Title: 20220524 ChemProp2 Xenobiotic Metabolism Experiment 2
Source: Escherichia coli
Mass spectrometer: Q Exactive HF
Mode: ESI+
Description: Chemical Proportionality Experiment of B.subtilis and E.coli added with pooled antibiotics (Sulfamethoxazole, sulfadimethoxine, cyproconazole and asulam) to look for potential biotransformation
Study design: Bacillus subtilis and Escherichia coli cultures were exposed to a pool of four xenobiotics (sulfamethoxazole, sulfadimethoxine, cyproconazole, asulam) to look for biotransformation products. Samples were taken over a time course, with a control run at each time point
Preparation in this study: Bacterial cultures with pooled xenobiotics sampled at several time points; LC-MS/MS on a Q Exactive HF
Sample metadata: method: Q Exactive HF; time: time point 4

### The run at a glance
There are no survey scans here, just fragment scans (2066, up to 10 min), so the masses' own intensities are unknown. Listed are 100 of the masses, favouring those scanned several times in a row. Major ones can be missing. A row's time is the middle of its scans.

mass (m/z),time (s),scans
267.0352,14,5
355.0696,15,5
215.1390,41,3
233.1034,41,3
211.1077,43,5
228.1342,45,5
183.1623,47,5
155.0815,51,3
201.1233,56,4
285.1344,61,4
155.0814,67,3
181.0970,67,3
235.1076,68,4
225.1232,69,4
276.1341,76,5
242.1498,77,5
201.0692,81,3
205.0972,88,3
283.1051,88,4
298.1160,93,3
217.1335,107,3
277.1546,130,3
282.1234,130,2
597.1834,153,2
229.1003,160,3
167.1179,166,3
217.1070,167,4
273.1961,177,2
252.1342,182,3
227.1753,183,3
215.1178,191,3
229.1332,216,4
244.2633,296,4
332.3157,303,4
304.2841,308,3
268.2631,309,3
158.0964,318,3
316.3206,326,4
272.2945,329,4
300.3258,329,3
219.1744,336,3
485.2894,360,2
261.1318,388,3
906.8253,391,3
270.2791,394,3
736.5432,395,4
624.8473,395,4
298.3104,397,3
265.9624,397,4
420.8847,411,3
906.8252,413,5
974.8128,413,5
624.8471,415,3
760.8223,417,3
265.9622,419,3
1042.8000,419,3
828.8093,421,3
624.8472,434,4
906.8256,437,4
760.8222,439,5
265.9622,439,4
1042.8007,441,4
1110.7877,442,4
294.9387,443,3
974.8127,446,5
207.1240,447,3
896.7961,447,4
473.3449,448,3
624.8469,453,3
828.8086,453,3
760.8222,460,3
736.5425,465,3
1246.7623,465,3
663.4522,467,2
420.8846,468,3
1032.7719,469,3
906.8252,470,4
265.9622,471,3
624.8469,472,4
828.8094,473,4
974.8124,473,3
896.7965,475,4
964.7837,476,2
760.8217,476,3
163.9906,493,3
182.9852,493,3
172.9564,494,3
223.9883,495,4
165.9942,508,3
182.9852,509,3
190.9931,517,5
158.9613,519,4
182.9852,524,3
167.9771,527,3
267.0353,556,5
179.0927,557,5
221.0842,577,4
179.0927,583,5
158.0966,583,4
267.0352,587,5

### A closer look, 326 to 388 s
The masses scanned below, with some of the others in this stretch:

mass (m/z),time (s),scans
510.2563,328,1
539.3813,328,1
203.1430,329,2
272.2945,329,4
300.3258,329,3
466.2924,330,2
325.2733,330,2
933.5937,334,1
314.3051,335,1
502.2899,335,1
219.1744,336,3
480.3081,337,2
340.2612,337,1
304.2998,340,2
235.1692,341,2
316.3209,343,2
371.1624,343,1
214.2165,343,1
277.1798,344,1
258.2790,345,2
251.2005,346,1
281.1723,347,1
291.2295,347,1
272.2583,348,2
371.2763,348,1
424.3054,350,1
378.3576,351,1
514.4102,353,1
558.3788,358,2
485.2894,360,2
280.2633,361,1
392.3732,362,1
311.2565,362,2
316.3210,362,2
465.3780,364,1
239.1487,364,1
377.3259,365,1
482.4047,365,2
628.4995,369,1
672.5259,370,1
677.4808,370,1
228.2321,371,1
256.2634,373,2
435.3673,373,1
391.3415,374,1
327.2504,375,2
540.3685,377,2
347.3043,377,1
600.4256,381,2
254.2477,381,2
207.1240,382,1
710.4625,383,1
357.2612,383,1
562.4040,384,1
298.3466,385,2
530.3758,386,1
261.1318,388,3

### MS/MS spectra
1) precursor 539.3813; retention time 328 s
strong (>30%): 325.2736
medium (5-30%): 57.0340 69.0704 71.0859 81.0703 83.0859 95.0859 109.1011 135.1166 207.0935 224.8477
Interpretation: Tentatively the lipid LPE 21:1 (C26H52NO7P, [M+NH4]+).
Peak formulas, by exact mass:
57.0340 C3H5O+
69.0704 C5H9+
71.0859 C5H11+
81.0703 C6H9+
83.0859 C6H11+
95.0859 C7H11+
109.1011 C8H13+
135.1166 C10H15+
325.2736 C20H37O3+

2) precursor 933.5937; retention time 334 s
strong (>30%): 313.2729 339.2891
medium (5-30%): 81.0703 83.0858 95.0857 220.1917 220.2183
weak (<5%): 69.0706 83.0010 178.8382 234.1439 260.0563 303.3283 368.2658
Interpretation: Small ions: 95.0857 C7H11+, 83.0858 C6H11+, 81.0703 C6H9+. No confident formula. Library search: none.

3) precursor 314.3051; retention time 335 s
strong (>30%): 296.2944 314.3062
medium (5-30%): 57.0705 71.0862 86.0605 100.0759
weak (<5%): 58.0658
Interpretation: C19H40NO2+; most likely C19H39NO2 as [M+H]+. No structure assigned.
Peak formulas, by exact mass:
57.0705 C4H9+
58.0658 C3H8N+
71.0862 C5H11+
86.0605 C4H8NO+
100.0759 C5H10NO+
296.2944 C19H38NO+
314.3062 C19H40NO2+ precursor

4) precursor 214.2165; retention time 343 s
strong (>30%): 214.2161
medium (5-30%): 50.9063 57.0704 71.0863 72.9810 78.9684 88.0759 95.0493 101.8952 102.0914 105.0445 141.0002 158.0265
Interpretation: Tentative composition C13H28NO+. This spectrum alone may not be enough to confirm it.

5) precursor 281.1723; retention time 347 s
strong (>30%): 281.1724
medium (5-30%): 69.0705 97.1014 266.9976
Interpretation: Tentative composition C14H26NaO4+. This ion alone may not settle the call.
Peak formulas, by exact mass:
69.0705 C5H9+
97.1014 C7H13+
281.1724 C14H26NaO4+ precursor

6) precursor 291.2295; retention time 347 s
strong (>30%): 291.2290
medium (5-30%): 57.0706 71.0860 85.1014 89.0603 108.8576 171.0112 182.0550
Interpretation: Small ions: 89.0603 C4H9O2+, 85.1014 C6H13+, 71.0860 C5H11+. Commonly read as 89.0603 (polyethylene glycol unit), though other structures fit. No confident formula. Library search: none.

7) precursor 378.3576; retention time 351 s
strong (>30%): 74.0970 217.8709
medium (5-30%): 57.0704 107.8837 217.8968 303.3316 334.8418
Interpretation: Small ions: 74.0970 C4H12N+, 57.0704 C4H9+. No confident formula. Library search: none.

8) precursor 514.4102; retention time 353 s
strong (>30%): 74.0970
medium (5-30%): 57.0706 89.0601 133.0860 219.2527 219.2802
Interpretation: Formula candidates: C29H56NO6+ 0.69. Assuming C29H56NO6+: assigned product ions: 74.0970 C4H12N+, 57.0706 C4H9+. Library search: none.

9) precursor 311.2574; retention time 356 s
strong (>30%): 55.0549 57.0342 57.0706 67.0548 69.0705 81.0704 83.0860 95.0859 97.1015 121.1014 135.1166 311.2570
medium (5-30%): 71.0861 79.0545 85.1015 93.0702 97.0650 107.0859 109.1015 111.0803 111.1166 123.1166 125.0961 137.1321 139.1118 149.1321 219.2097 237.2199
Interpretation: C19H35O3+; most likely C19H36O4 as [M+H-H2O]+. No structure assigned. Class: Glycerolipids.
Peak formulas, by exact mass:
55.0549 C4H7+
57.0342 C3H5O+
57.0706 C4H9+
67.0548 C5H7+
69.0705 C5H9+
71.0861 C5H11+
79.0545 C6H7+
81.0704 C6H9+
83.0860 C6H11+
85.1015 C6H13+
93.0702 C7H9+
95.0859 C7H11+
97.0650 C6H9O+
97.1015 C7H13+
107.0859 C8H11+
109.1015 C8H13+
111.0803 C7H11O+
111.1166 C8H15+
121.1014 C9H13+
123.1166 C9H15+
125.0961 C8H13O+
135.1166 C10H15+
137.1321 C10H17+
139.1118 C9H15O+
149.1321 C11H17+
311.2570 C19H35O3+ precursor

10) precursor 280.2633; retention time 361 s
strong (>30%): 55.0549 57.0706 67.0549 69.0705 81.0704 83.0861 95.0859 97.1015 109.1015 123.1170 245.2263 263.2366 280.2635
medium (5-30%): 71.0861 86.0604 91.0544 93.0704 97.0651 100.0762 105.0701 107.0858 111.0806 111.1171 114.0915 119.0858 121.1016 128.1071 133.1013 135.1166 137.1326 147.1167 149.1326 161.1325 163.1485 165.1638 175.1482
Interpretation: Tentatively the lipid FA 18:2 amide (C18H33NO, [M+H]+).
Peak formulas, by exact mass:
55.0549 C4H7+
57.0706 C4H9+
67.0549 C5H7+
69.0705 C5H9+
71.0861 C5H11+
81.0704 C6H9+
83.0861 C6H11+
86.0604 C4H8NO+
91.0544 C7H7+
93.0704 C7H9+
95.0859 C7H11+
97.0651 C6H9O+
97.1015 C7H13+
100.0762 C5H10NO+
105.0701 C8H9+
107.0858 C8H11+
109.1015 C8H13+
111.0806 C7H11O+
111.1171 C8H15+
114.0915 C6H12NO+
119.0858 C9H11+
121.1016 C9H13+
123.1170 C9H15+
128.1071 C7H14NO+
133.1013 C10H13+
135.1166 C10H15+
137.1326 C10H17+
147.1167 C11H15+
149.1326 C11H17+
163.1485 C12H19+
165.1638 C12H21+
245.2263 C18H29+
263.2366 C18H31O+
280.2635 C18H34NO+ precursor

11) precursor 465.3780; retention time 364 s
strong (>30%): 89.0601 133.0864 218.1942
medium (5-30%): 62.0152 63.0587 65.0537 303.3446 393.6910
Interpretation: Tentative composition C25H53O7+.
Structure candidates for C25H52O7 [M+H]+, most likely first:
CCCCCCCCCCCCCOCCOCCOCCOCCOCCOCCO, p=17%
something else, p=83%

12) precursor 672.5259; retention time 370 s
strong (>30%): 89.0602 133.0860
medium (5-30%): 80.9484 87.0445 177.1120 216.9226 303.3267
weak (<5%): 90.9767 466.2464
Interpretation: [M+NH4]+ of C34H70O11; a weak lead is CCCCCCCCCCCCCCOCCOCCOCCOCCOCCOCCOCCOCCOCCOCCO or something close to it. Class: Organooxygen compounds.
Peak formulas, by exact mass:
87.0445 C4H7O2+
89.0602 C4H9O2+
133.0860 C6H13O3+
177.1120 C8H17O4+

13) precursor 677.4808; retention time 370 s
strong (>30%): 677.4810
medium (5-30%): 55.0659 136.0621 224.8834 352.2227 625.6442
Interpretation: Comes out with scan 12, and the two masses fit one molecule, C34H70O11, as [M+NH4]+ there and [M+Na]+ here. So this ion is probably C34H70NaO11+.

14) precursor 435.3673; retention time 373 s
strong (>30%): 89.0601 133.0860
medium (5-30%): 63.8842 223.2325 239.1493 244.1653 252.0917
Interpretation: [M+H]+ of C24H50O6; a weak lead is CCCCCCCCCCCCCCOCCOCCOCCOCCOCCO or something close to it. Class: Organooxygen compounds.
Peak formulas, by exact mass:
239.1493 C10H23O6+

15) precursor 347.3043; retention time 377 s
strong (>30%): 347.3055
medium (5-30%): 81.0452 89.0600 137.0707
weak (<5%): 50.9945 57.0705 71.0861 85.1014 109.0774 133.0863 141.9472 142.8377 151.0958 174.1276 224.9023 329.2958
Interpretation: Tentative composition C22H39N2O+. This scan alone may not settle the call.
Peak formulas, by exact mass:
57.0705 C4H9+
71.0861 C5H11+
81.0452 C4H5N2+
85.1014 C6H13+
137.0707 C7H9N2O+
174.1276 C12H16N+
329.2958 C22H37N2+
347.3055 C22H39N2O+ precursor

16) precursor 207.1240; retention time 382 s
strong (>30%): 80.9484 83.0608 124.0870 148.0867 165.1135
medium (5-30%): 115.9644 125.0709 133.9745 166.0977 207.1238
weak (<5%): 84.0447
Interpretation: C10H15N4O+; most likely C10H14N4O as [M+H]+. No structure assigned.
Peak formulas, by exact mass:
83.0608 C4H7N2+
84.0447 C4H6NO+
124.0870 C6H10N3+
125.0709 C6H9N2O+
148.0867 C8H10N3+
165.1135 C8H13N4+
166.0977 C8H12N3O+
207.1238 C10H15N4O+ precursor

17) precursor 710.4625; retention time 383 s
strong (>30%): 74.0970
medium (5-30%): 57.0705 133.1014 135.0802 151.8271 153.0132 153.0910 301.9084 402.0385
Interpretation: Small ions: 135.0802 C9H11O+, 133.1014 C10H13+, 74.0970 C4H12N+. Formula candidates: C42H64NO8+ 0.47. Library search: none.

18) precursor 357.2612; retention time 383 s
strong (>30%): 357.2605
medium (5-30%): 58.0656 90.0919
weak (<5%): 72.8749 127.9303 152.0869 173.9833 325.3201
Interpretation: Small ions: 90.0919 C4H12NO+, 58.0656 C3H8N+. No confident formula. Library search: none.

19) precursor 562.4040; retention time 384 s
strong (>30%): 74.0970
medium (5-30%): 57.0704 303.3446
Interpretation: Formula candidates: C40H52NO+ 0.79. Top candidate: [M+H]+ of C40H51NO. Assuming C40H52NO+: assigned ions: 74.0970 C4H12N+, 57.0704 C4H9+. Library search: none.

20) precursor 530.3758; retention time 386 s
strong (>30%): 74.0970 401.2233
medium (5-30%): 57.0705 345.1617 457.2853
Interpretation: Small ions: 74.0970 C4H12N+. Formula candidates: C32H53NO3P+ 0.24. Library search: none.

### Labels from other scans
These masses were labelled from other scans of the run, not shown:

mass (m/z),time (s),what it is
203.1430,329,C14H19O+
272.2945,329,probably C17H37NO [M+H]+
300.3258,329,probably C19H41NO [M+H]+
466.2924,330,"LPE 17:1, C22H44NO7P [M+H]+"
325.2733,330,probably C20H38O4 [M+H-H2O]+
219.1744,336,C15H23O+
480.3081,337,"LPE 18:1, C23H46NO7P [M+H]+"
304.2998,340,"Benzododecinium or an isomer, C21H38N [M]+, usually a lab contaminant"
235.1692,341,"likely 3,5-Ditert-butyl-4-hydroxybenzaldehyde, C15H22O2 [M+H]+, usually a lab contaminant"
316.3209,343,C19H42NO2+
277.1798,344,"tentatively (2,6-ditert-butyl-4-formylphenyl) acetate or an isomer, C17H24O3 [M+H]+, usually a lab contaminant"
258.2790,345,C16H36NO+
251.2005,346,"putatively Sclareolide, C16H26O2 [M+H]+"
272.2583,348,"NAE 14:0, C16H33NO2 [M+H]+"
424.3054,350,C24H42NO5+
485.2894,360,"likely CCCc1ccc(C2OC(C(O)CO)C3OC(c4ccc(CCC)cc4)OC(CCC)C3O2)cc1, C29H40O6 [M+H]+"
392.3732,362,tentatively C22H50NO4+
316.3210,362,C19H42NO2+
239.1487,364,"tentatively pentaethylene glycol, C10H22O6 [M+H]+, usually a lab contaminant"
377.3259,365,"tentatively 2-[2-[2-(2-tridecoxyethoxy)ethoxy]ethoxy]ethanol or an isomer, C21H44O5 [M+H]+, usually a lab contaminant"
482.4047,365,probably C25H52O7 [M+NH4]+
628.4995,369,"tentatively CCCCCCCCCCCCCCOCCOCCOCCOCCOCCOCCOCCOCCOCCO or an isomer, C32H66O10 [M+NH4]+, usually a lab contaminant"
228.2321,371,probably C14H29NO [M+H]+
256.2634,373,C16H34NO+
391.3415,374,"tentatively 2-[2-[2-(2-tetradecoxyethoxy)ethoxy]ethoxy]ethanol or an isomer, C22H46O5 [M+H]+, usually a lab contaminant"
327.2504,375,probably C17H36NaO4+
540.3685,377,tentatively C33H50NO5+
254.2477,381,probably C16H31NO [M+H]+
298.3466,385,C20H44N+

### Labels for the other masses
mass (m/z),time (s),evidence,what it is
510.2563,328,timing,probably [M+2Na-H]+ of the molecule that gives 466.2924 (LPE 17:1)
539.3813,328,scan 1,"tentatively LPE 21:1, C26H52NO7P [M+NH4]+"
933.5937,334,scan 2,no label
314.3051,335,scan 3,probably C19H39NO2 [M+H]+
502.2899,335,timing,probably [M+Na]+ of the molecule that gives 480.3081 (LPE 18:1)
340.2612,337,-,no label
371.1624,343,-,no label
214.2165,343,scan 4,tentatively C13H28NO+
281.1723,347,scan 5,tentatively C14H26NaO4+
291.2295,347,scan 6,no label
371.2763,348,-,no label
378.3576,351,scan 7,no label
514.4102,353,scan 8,no label
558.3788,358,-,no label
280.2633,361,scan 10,"tentatively FA 18:2 amide, C18H33NO [M+H]+"
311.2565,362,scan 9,probably C19H36O4 [M+H-H2O]+
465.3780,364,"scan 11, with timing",probably [M+H]+ of the molecule that gives 482.4047 (C25H52O7)
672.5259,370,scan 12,"tentatively CCCCCCCCCCCCCCOCCOCCOCCOCCOCCOCCOCCOCCOCCOCCO or an isomer, C34H70O11 [M+NH4]+, usually a lab contaminant"
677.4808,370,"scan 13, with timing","probably [M+Na]+ of the molecule that gives 672.5259 (C34H70O11), usually a lab contaminant"
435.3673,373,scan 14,"tentatively CCCCCCCCCCCCCCOCCOCCOCCOCCOCCO or an isomer, C24H50O6 [M+H]+, usually a lab contaminant"
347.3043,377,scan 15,tentatively C22H39N2O+
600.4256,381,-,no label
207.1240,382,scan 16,probably C10H14N4O [M+H]+
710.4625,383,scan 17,no label
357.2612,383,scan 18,no label
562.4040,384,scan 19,no label
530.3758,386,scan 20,no label
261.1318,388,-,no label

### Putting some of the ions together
- At 330 s, 2 masses probably come from one molecule, LPE 17:1 (C22H44NO7P): 466.2924 [M+H]+ and 510.2563 [M+2Na-H]+.
- At 337 s, 2 masses probably come from one molecule, LPE 18:1 (C23H46NO7P): 480.3081 [M+H]+ and 502.2899 [M+Na]+.
- At 365 s, 2 masses probably come from one molecule, C25H52O7: 482.4047 [M+NH4]+ and 465.3780 [M+H]+.
- At 370 s, 2 masses probably come from one molecule, tentatively CCCCCCCCCCCCCCOCCOCCOCCOCCOCCOCCOCCOCCOCCOCCO or an isomer (C34H70O11), usually a lab contaminant: 672.5259 [M+NH4]+ and 677.4808 [M+Na]+.